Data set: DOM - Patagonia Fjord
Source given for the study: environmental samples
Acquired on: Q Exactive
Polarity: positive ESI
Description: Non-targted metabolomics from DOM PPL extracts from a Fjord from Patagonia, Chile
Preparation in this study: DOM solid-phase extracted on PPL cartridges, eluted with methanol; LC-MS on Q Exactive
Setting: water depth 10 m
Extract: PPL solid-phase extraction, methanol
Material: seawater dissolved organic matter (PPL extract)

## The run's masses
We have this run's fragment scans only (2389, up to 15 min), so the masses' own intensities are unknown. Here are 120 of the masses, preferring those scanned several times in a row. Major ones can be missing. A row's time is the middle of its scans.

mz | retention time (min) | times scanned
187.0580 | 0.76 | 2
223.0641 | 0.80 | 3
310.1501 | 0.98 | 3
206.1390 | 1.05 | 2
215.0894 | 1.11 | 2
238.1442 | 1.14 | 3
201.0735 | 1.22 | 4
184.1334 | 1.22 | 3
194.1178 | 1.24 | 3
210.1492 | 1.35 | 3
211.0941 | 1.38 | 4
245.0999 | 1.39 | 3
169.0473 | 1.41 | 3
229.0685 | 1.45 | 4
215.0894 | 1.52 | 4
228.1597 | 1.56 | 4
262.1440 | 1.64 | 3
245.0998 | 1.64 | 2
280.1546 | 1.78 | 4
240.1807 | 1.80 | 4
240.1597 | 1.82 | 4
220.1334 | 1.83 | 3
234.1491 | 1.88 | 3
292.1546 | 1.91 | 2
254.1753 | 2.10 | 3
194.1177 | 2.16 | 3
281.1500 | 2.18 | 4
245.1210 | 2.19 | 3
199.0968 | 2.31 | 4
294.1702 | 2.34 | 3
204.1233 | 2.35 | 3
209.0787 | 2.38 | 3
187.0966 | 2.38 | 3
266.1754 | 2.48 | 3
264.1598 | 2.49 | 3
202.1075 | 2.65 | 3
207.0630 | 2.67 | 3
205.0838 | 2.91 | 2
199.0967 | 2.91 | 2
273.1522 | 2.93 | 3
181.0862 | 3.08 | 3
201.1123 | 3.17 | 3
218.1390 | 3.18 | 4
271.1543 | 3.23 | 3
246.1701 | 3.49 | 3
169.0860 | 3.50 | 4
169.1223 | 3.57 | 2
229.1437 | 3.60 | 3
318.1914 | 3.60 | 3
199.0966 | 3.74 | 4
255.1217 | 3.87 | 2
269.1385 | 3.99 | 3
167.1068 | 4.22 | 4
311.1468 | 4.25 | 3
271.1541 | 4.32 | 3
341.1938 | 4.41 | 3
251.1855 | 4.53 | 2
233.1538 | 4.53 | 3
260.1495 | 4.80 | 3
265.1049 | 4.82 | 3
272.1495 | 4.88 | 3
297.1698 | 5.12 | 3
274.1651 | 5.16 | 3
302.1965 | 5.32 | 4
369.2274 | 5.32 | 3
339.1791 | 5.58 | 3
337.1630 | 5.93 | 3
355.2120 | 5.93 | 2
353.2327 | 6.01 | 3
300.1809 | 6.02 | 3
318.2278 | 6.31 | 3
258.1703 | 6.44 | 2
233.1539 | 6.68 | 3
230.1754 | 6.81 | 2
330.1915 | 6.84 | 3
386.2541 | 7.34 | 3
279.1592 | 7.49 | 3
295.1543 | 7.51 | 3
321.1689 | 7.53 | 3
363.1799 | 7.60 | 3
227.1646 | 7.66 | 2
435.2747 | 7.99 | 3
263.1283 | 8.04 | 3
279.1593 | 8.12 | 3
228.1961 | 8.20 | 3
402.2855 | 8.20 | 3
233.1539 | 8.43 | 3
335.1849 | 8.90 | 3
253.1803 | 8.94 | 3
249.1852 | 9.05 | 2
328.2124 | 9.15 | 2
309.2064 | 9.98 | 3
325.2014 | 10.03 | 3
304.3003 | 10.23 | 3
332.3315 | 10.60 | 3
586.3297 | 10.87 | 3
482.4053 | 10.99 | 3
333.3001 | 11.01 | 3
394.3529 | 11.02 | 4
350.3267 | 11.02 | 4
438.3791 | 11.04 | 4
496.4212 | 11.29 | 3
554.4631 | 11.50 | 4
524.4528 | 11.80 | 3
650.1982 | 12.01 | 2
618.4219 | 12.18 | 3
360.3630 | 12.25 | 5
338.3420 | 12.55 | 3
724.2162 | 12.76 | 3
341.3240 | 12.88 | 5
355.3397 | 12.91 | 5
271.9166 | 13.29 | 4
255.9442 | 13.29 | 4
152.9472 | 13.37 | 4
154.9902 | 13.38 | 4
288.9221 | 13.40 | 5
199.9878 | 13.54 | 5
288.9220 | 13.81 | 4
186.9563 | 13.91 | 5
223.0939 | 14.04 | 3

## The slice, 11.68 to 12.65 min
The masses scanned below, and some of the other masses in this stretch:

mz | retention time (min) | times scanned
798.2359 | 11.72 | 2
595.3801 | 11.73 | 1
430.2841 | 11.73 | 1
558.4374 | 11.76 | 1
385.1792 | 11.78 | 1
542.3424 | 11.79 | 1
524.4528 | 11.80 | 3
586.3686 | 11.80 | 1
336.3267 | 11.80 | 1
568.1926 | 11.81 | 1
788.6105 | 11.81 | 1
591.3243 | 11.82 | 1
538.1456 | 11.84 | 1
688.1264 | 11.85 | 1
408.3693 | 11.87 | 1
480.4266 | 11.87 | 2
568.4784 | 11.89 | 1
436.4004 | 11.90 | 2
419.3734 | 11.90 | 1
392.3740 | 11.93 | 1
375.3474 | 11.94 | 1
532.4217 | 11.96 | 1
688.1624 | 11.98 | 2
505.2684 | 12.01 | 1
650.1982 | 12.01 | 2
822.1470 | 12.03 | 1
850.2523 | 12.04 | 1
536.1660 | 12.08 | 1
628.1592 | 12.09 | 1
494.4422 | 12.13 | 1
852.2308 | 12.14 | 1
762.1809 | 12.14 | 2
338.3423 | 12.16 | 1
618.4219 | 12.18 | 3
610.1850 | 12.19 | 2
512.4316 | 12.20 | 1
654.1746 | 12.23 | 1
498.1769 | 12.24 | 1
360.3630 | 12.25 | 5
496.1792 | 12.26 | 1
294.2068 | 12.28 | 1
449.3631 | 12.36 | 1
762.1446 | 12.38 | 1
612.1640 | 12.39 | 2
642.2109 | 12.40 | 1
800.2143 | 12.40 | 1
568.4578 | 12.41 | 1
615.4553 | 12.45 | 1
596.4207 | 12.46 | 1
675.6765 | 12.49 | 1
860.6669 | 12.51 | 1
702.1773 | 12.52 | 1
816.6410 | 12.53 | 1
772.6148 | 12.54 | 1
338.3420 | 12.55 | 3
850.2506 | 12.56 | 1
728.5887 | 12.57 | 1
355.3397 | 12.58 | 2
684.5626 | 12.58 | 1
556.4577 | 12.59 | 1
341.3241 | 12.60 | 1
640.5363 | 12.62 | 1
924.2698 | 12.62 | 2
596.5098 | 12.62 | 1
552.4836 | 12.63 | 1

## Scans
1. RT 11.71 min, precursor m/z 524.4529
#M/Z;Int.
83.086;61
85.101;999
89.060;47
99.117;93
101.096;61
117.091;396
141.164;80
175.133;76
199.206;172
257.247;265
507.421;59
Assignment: Ion C28H62NO7+, likely [M+NH4]+ of C28H58O7; structure open. (p = 0.97). Class: Organooxygen compounds.
Ranked candidates for C28H58O7 [M+NH4]+:
  CCCCCCCCCCOCC(C)OCC(C)OCC(C)OCC(C)OCC(C)OCC(C)O (in silico) (0.22)
  not listed (0.78)
Peak assignments:
  83.086 = C6H11+
  85.101 = C6H13+
  99.117 = C7H15+
  101.096 = C6H13O+
  117.091 = C6H13O2+
  141.164 = C10H21+
  175.133 = C9H19O3+
  199.206 = C13H27O+
  257.247 = C16H33O2+

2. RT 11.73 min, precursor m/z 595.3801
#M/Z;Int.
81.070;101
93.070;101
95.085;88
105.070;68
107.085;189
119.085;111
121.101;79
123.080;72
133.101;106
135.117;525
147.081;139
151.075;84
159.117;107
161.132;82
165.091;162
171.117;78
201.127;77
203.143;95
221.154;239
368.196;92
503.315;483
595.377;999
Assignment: By mass alone: 171.117 C13H15+, 165.091 C10H13O2+, 159.117 C12H15+, 135.117 C10H15+, 119.085 C9H11+, 107.085 C8H11+, 105.070 C8H9+, 95.085 C7H11+, 93.070 C7H9+, 81.070 C6H9+. Candidate ion formulas, none certain: C40H51O4+, score 0.21.

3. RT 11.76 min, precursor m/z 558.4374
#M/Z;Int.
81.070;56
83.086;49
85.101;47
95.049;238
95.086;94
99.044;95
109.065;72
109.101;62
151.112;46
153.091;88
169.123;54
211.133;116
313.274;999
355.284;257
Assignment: Candidate ion formulas, none certain: C31H60NO7+, score 0.90. Assuming C31H60NO7+: assigned ions: 355.284 C21H39O4+, 313.274 C19H37O3+, 211.133 C12H19O3+, 169.123 C10H17O2+, 153.091 C9H13O2+, 151.112 C10H15O+, 109.101 C8H13+, 109.065 C7H9O+, 99.044 C5H7O2+, 95.086 C7H11+, 95.049 C6H7O+, 85.101 C6H13+, 83.086 C6H11+, 81.070 C6H9+.

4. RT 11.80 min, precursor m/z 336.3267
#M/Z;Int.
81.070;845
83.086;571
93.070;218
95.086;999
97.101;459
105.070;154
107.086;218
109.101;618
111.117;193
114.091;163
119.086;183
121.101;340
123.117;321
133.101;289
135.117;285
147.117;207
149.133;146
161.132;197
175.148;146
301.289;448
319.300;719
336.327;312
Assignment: Composition C22H42NO+; not identified further. (p = 0.99).
Peak assignments:
  81.070 = C6H9+
  83.086 = C6H11+
  93.070 = C7H9+
  95.086 = C7H11+
  97.101 = C7H13+
  105.070 = C8H9+
  107.086 = C8H11+
  109.101 = C8H13+
  111.117 = C8H15+
  114.091 = C6H12NO+
  119.086 = C9H11+
  123.117 = C9H15+
  135.117 = C10H15+
  147.117 = C11H15+
  149.133 = C11H17+
  161.132 = C12H17+
  175.148 = C13H19+
  301.289 = C22H37+ (H2O + NH3 lost)
  319.300 = C22H39O+ (NH3 lost)
  336.327 = C22H42NO+ (precursor)

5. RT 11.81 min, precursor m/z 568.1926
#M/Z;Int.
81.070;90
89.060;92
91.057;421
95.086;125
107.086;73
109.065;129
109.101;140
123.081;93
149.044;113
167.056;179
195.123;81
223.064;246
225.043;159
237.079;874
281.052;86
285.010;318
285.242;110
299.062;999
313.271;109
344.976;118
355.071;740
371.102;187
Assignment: Likely siloxane background ion. (p = 0.95)

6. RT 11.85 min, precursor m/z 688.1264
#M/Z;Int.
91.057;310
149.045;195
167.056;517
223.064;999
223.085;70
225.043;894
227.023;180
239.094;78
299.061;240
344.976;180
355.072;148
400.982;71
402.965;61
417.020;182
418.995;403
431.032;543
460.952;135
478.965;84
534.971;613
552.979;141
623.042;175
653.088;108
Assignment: Likely siloxane background ion. (p = 0.95)

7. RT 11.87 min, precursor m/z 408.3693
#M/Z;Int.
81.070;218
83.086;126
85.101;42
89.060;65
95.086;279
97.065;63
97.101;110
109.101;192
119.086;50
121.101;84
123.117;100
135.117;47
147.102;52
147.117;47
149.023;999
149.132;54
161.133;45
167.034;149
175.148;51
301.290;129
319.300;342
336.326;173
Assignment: By mass alone: 149.132 C11H17+, 147.102 C7H15O3+, 123.117 C9H15+, 109.101 C8H13+, 97.101 C7H13+, 97.065 C6H9O+, 95.086 C7H11+, 89.060 C4H9O2+, 83.086 C6H11+, 81.070 C6H9+.

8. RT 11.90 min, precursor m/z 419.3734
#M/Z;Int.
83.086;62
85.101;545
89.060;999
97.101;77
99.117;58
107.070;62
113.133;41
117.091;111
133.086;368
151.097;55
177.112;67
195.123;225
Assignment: Composition C24H51O5+; not identified further. (p = 1.00). Class: Organooxygen compounds.
Peak assignments:
  83.086 = C6H11+
  85.101 = C6H13+
  97.101 = C7H13+
  99.117 = C7H15+
  107.070 = C4H11O3+
  113.133 = C8H17+
  117.091 = C6H13O2+
  151.097 = C6H15O4+
  195.123 = C8H19O5+

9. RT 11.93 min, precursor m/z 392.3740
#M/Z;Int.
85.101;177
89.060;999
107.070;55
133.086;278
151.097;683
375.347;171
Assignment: [M+NH4]+ of C22H46O4; probably 2-[2-(2-hexadecoxyethoxy)ethoxy]ethanol, CCCCCCCCCCCCCCCCOCCOCCOCCO or a near isomer. (p = 0.71). Class: Organooxygen compounds.
Peak assignments:
  85.101 = C6H13+
  107.070 = C4H11O3+
  151.097 = C6H15O4+
  375.347 = C22H47O4+ (NH3 lost)

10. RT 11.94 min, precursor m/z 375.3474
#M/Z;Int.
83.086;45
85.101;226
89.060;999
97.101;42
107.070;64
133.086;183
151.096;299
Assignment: Comes out with scan 9, and the two masses fit one molecule, C22H46O4, as [M+NH4]+ there and [M+H]+ here. So this ion is probably C22H47O4+.
Peak assignments:
  83.086 = C6H11+
  85.101 = C6H13+
  97.101 = C7H13+
  107.070 = C4H11O3+
  151.096 = C6H15O4+

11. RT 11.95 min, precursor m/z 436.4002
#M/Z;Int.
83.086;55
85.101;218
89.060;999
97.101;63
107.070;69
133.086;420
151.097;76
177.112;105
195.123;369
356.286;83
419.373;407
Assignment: [M+NH4]+ of C24H50O5; probably 2-[2-[2-(2-hexadecoxyethoxy)ethoxy]ethoxy]ethanol, CCCCCCCCCCCCCCCCOCCOCCOCCOCCO or a near isomer. (p = 0.72). Class: Organooxygen compounds.
Peak assignments:
  83.086 = C6H11+
  85.101 = C6H13+
  97.101 = C7H13+
  107.070 = C4H11O3+
  151.097 = C6H15O4+
  195.123 = C8H19O5+
  419.373 = C24H51O5+ (NH3 lost)

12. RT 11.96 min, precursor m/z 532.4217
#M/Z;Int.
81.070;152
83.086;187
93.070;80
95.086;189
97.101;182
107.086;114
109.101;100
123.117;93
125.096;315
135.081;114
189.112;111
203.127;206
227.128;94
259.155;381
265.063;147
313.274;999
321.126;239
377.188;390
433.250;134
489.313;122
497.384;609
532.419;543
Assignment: Tentative composition C29H58NO7+.
Peak assignments:
  81.070 = C6H9+
  83.086 = C6H11+
  93.070 = C7H9+
  95.086 = C7H11+
  97.101 = C7H13+
  107.086 = C8H11+
  109.101 = C8H13+
  123.117 = C9H15+
  189.112 = C9H17O4+
  203.127 = C10H19O4+
  227.128 = C12H19O4+
  259.155 = C13H23O5+
  313.274 = C19H37O3+
  497.384 = C29H53O6+ (H2O + NH3 lost)
  532.419 = C29H58NO7+ (precursor)

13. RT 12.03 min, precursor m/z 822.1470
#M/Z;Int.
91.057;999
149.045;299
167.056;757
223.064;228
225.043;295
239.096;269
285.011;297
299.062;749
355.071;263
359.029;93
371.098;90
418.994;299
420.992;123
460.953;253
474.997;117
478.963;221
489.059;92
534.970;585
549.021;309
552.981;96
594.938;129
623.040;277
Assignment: Likely siloxane background ion. (p = 0.95)

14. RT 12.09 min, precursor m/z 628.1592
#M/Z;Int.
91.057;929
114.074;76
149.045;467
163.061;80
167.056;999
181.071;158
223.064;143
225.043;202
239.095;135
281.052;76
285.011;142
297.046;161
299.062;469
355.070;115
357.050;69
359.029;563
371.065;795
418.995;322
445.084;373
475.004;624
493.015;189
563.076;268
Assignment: Likely siloxane background ion. (p = 0.95)

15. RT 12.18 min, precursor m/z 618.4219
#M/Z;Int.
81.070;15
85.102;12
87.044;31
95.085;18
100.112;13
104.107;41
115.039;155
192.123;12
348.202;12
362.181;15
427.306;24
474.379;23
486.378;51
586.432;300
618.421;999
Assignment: Candidate ion formulas, none certain: C32H60NO10+, score 0.70. Assuming C32H60NO10+: assigned ions: 486.378 C27H52NO6+, 474.379 C26H52NO6+, 427.306 C24H43O6+, 362.181 C16H28NO8+, 348.202 C16H30NO7+, 192.123 C8H18NO4+, 115.039 C5H7O3+, 95.085 C7H11+, 87.044 C4H7O2+, 85.102 C6H13+, 81.070 C6H9+.

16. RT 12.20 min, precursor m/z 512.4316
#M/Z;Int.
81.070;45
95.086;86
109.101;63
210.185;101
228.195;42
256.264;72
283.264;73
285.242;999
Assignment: Tentative composition C30H58NO5+. (p = 0.81). Class: Glycerolipids.
Peak assignments:
  81.070 = C6H9+
  95.086 = C7H11+
  109.101 = C8H13+
  210.185 = C13H24NO+
  228.195 = C13H26NO2+
  256.264 = C16H34NO+
  283.264 = C18H35O2+
  285.242 = C17H33O3+

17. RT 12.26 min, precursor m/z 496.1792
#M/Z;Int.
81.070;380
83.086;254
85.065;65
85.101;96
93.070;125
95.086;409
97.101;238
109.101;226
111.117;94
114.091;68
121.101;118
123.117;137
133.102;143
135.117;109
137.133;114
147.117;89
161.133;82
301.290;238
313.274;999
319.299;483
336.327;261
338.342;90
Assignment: By mass alone: 161.133 C12H17+, 147.117 C11H15+, 137.133 C10H17+, 135.117 C10H15+, 123.117 C9H15+, 114.091 C6H12NO+, 111.117 C8H15+, 109.101 C8H13+, 97.101 C7H13+, 95.086 C7H11+, 93.070 C7H9+, 85.101 C6H13+, 85.065 C5H9O+, 83.086 C6H11+, 81.070 C6H9+.

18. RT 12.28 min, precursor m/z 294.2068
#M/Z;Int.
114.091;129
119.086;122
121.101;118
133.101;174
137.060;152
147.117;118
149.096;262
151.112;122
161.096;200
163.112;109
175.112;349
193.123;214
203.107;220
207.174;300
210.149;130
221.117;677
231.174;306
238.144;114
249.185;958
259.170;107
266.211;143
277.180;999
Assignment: Composition C17H28NO3+; not identified further. (p = 1.00).
Peak assignments:
  114.091 = C6H12NO+
  119.086 = C9H11+
  137.060 = C8H9O2+
  147.117 = C11H15+
  151.112 = C10H15O+
  161.096 = C11H13O+
  163.112 = C11H15O+
  175.112 = C12H15O+
  193.123 = C12H17O2+
  207.174 = C14H23O+ (C3H5NO2 lost)
  210.149 = C12H20NO2+ (C5H8O lost)
  221.117 = C13H17O3+ (C4H11N lost)
  231.174 = C16H23O+ (CH5NO2 lost)
  238.144 = C13H20NO3+ (C4H8 lost)
  249.185 = C16H25O2+ (CH3NO lost)
  259.170 = C17H23O2+ (H2O + NH3 lost)
  266.211 = C16H28NO2+ (CO lost)
  277.180 = C17H25O3+ (NH3 lost)

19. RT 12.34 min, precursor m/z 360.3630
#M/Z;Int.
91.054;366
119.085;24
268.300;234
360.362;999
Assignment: Composition C25H46N+; not identified further. (p = 1.00). Class: Benzene and substituted derivatives.
Peak assignments:
  91.054 = C7H7+
  119.085 = C9H11+
  268.300 = C18H38N+ (C7H8 lost)
  360.362 = C25H46N+ (precursor)

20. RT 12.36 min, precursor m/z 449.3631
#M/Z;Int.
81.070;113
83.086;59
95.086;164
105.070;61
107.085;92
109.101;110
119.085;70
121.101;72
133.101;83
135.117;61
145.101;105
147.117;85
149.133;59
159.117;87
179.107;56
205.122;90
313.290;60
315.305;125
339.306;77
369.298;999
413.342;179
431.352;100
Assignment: Composition C28H49O4+; not identified further.

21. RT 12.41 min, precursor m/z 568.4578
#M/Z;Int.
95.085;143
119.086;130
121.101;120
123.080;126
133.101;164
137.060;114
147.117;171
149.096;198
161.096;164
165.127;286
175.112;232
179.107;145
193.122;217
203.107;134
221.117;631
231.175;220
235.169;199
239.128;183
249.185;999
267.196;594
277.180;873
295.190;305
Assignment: Ion C33H62NO6+, likely [M+NH4]+ of C33H58O6; structure open. (p = 0.99).
Peak assignments:
  95.085 = C7H11+
  119.086 = C9H11+
  137.060 = C8H9O2+
  147.117 = C11H15+
  161.096 = C11H13O+
  165.127 = C11H17O+
  175.112 = C12H15O+
  179.107 = C11H15O2+
  193.122 = C12H17O2+
  203.107 = C13H15O2+
  221.117 = C13H17O3+
  231.175 = C16H23O+
  235.169 = C15H23O2+
  239.128 = C13H19O4+
  249.185 = C16H25O2+
  267.196 = C16H27O3+
  277.180 = C17H25O3+
  295.190 = C17H27O4+

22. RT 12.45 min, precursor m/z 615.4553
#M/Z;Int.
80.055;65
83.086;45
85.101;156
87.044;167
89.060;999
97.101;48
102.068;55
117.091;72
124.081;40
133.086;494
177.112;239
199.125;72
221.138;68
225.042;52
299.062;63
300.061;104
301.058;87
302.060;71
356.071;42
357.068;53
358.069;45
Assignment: By mass alone: 117.091 C6H13O2+, 89.060 C4H9O2+, 87.044 C4H7O2+, 85.101 C6H13+. Possible markers: 89.060 (polyethylene glycol unit).

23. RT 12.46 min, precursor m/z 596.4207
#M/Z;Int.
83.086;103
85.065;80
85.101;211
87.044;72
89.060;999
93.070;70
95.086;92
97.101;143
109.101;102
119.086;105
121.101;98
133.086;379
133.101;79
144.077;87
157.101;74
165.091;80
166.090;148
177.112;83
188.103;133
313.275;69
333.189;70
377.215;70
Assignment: By mass alone: 165.091 C10H13O2+, 144.077 C5H10N3O2+, 119.086 C9H11+, 109.101 C8H13+, 97.101 C7H13+, 95.086 C7H11+, 93.070 C7H9+, 89.060 C4H9O2+, 87.044 C4H7O2+, 85.101 C6H13+, 85.065 C5H9O+, 83.086 C6H11+. Possible markers: 89.060 (polyethylene glycol unit).

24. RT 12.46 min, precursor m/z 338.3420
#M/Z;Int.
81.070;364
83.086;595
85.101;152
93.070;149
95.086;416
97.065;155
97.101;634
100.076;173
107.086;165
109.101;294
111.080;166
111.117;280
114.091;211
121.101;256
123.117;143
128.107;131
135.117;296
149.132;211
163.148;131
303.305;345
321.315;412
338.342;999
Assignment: Composition C22H44NO+; not identified further. (p = 1.00). Class: Fatty Acyls. Possibly formed in the source.
Peak assignments:
  81.070 = C6H9+
  83.086 = C6H11+
  85.101 = C6H13+
  93.070 = C7H9+
  95.086 = C7H11+
  97.065 = C6H9O+
  97.101 = C7H13+
  100.076 = C5H10NO+
  107.086 = C8H11+
  109.101 = C8H13+
  111.080 = C7H11O+
  111.117 = C8H15+
  114.091 = C6H12NO+
  123.117 = C9H15+
  128.107 = C7H14NO+
  135.117 = C10H15+
  149.132 = C11H17+
  163.148 = C12H19+
  303.305 = C22H39+ (H2O + NH3 lost)
  321.315 = C22H41O+ (NH3 lost)
  338.342 = C22H44NO+ (precursor)

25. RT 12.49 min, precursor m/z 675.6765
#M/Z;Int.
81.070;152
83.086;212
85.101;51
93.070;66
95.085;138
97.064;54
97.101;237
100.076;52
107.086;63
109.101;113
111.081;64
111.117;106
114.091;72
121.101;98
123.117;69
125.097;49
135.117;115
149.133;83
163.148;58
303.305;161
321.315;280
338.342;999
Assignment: Composition C44H87N2O2+; not identified further. (p = 0.99). Class: Fatty Acyls.
Peak assignments:
  81.070 = C6H9+
  83.086 = C6H11+
  85.101 = C6H13+
  93.070 = C7H9+
  95.085 = C7H11+
  97.064 = C6H9O+
  97.101 = C7H13+
  100.076 = C5H10NO+
  107.086 = C8H11+
  109.101 = C8H13+
  111.081 = C7H11O+
  111.117 = C8H15+
  114.091 = C6H12NO+
  123.117 = C9H15+
  135.117 = C10H15+
  149.133 = C11H17+
  163.148 = C12H19+
  303.305 = C22H39+
  321.315 = C22H41O+
  338.342 = C22H44NO+

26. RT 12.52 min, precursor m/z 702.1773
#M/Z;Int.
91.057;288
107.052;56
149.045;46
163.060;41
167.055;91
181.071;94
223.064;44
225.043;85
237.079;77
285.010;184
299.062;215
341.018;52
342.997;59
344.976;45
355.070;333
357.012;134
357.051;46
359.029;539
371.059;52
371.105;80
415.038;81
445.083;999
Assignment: Likely siloxane background ion. (p = 0.95)

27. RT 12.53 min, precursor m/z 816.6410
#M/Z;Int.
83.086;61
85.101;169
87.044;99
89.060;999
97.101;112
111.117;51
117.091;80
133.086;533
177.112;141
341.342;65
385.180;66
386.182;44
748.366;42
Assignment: Ion C42H90NO13+, likely [M+NH4]+ of C42H86O13; structure open. (p = 0.95). Class: Organooxygen compounds.
Peak assignments:
  83.086 = C6H11+
  85.101 = C6H13+
  87.044 = C4H7O2+
  89.060 = C4H9O2+
  97.101 = C7H13+
  111.117 = C8H15+
  117.091 = C6H13O2+
  177.112 = C8H17O4+
  341.342 = C22H45O2+

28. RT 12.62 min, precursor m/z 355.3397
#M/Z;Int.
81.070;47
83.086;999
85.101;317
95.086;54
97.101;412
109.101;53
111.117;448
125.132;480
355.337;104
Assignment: Ion C23H47S+, likely [M+H]+ of C23H46S; structure open. (p = 0.71).
Peak assignments:
  81.070 = C6H9+
  83.086 = C6H11+
  85.101 = C6H13+
  95.086 = C7H11+
  97.101 = C7H13+
  109.101 = C8H13+
  111.117 = C8H15+
  125.132 = C9H17+
  355.337 = C23H47S+ (precursor)

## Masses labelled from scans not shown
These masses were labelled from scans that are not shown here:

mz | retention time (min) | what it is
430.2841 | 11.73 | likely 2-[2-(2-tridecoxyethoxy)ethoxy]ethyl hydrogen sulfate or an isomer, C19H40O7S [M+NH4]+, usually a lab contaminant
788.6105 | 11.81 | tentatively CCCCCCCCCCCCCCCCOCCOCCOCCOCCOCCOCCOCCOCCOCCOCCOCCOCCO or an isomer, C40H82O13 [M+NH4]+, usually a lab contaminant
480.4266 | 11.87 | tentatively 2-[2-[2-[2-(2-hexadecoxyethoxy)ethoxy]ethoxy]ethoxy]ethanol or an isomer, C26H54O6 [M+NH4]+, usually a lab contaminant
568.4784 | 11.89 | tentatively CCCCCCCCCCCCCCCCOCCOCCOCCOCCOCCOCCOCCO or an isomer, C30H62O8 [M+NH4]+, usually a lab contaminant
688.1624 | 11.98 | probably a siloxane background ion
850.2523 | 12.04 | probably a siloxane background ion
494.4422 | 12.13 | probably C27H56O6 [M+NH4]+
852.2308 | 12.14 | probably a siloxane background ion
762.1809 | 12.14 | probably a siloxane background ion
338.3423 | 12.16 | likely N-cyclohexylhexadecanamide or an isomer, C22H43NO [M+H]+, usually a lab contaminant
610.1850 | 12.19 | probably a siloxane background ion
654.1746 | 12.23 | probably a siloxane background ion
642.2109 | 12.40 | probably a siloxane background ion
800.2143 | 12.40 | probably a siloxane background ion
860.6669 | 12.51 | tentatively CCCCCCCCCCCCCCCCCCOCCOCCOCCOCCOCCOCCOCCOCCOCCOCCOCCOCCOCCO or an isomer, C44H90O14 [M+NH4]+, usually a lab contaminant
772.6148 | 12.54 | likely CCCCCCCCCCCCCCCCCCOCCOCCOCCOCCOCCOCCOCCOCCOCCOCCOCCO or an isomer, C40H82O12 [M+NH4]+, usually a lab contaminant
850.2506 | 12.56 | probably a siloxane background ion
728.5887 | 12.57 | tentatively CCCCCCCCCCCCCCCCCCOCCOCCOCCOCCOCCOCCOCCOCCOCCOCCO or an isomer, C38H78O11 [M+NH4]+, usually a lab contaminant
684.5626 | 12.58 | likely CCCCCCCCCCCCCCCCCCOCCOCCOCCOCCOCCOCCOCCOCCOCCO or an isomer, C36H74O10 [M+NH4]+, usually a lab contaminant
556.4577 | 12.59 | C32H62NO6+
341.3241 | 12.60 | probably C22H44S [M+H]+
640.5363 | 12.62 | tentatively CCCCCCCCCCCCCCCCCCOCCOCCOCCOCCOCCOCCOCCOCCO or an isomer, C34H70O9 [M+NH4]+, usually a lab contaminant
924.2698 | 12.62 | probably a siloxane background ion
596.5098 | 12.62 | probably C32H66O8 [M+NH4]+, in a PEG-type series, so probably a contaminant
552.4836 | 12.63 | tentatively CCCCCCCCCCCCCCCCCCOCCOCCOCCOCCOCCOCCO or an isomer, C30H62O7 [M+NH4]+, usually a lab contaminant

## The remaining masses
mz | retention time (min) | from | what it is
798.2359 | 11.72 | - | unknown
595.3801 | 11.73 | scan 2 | unknown
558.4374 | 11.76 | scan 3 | unknown
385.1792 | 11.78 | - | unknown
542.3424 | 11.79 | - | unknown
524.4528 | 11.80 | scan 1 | probably C28H58O7 [M+NH4]+, in a PEG-type series, so probably a contaminant
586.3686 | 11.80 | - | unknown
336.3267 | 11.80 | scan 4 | C22H42NO+
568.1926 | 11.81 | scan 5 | probably a siloxane background ion
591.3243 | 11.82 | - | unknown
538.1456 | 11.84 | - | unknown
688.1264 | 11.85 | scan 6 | probably a siloxane background ion
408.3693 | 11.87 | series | probably an ethoxylated polymer, one of a series with steps of C2H4O
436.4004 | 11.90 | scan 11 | likely 2-[2-[2-(2-hexadecoxyethoxy)ethoxy]ethoxy]ethanol or an isomer, C24H50O5 [M+NH4]+, usually a lab contaminant
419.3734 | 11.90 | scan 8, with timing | probably [M+H]+ of the molecule that gives 436.4004 (C24H50O5), usually a lab contaminant
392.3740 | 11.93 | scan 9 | likely 2-[2-(2-hexadecoxyethoxy)ethoxy]ethanol or an isomer, C22H46O4 [M+NH4]+, usually a lab contaminant
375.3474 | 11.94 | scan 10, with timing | probably [M+H]+ of the molecule that gives 392.3740 (likely 2-[2-(2-hexadecoxyethoxy)ethoxy]ethanol or an isomer), usually a lab contaminant
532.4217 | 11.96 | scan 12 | tentatively C29H58NO7+
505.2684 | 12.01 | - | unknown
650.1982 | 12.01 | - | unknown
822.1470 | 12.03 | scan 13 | probably a siloxane background ion
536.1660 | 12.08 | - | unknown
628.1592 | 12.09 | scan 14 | probably a siloxane background ion
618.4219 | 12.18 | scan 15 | unknown
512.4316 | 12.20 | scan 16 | tentatively C30H58NO5+
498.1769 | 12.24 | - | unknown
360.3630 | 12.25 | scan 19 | C25H46N+
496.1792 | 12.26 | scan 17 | unknown
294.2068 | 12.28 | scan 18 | C17H28NO3+
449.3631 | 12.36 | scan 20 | probably C28H49O4+
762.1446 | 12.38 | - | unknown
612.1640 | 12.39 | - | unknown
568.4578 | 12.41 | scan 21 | probably C33H58O6 [M+NH4]+
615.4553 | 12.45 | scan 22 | unknown
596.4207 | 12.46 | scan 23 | unknown
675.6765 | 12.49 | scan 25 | C44H87N2O2+
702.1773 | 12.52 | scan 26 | probably a siloxane background ion
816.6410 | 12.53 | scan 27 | probably C42H86O13 [M+NH4]+, in a PEG-type series, so probably a contaminant
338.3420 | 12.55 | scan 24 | C22H44NO+
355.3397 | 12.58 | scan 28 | probably C23H46S [M+H]+

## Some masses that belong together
- At 11.90 min, 2 masses probably come from one molecule, likely 2-[2-[2-(2-hexadecoxyethoxy)ethoxy]ethoxy]ethanol or an isomer (C24H50O5), usually a lab contaminant: 436.4004 [M+NH4]+ and 419.3734 [M+H]+.
- At 11.93 min, 2 masses probably come from one molecule, likely 2-[2-(2-hexadecoxyethoxy)ethoxy]ethanol or an isomer (C22H46O4), usually a lab contaminant: 392.3740 [M+NH4]+ and 375.3474 [M+H]+.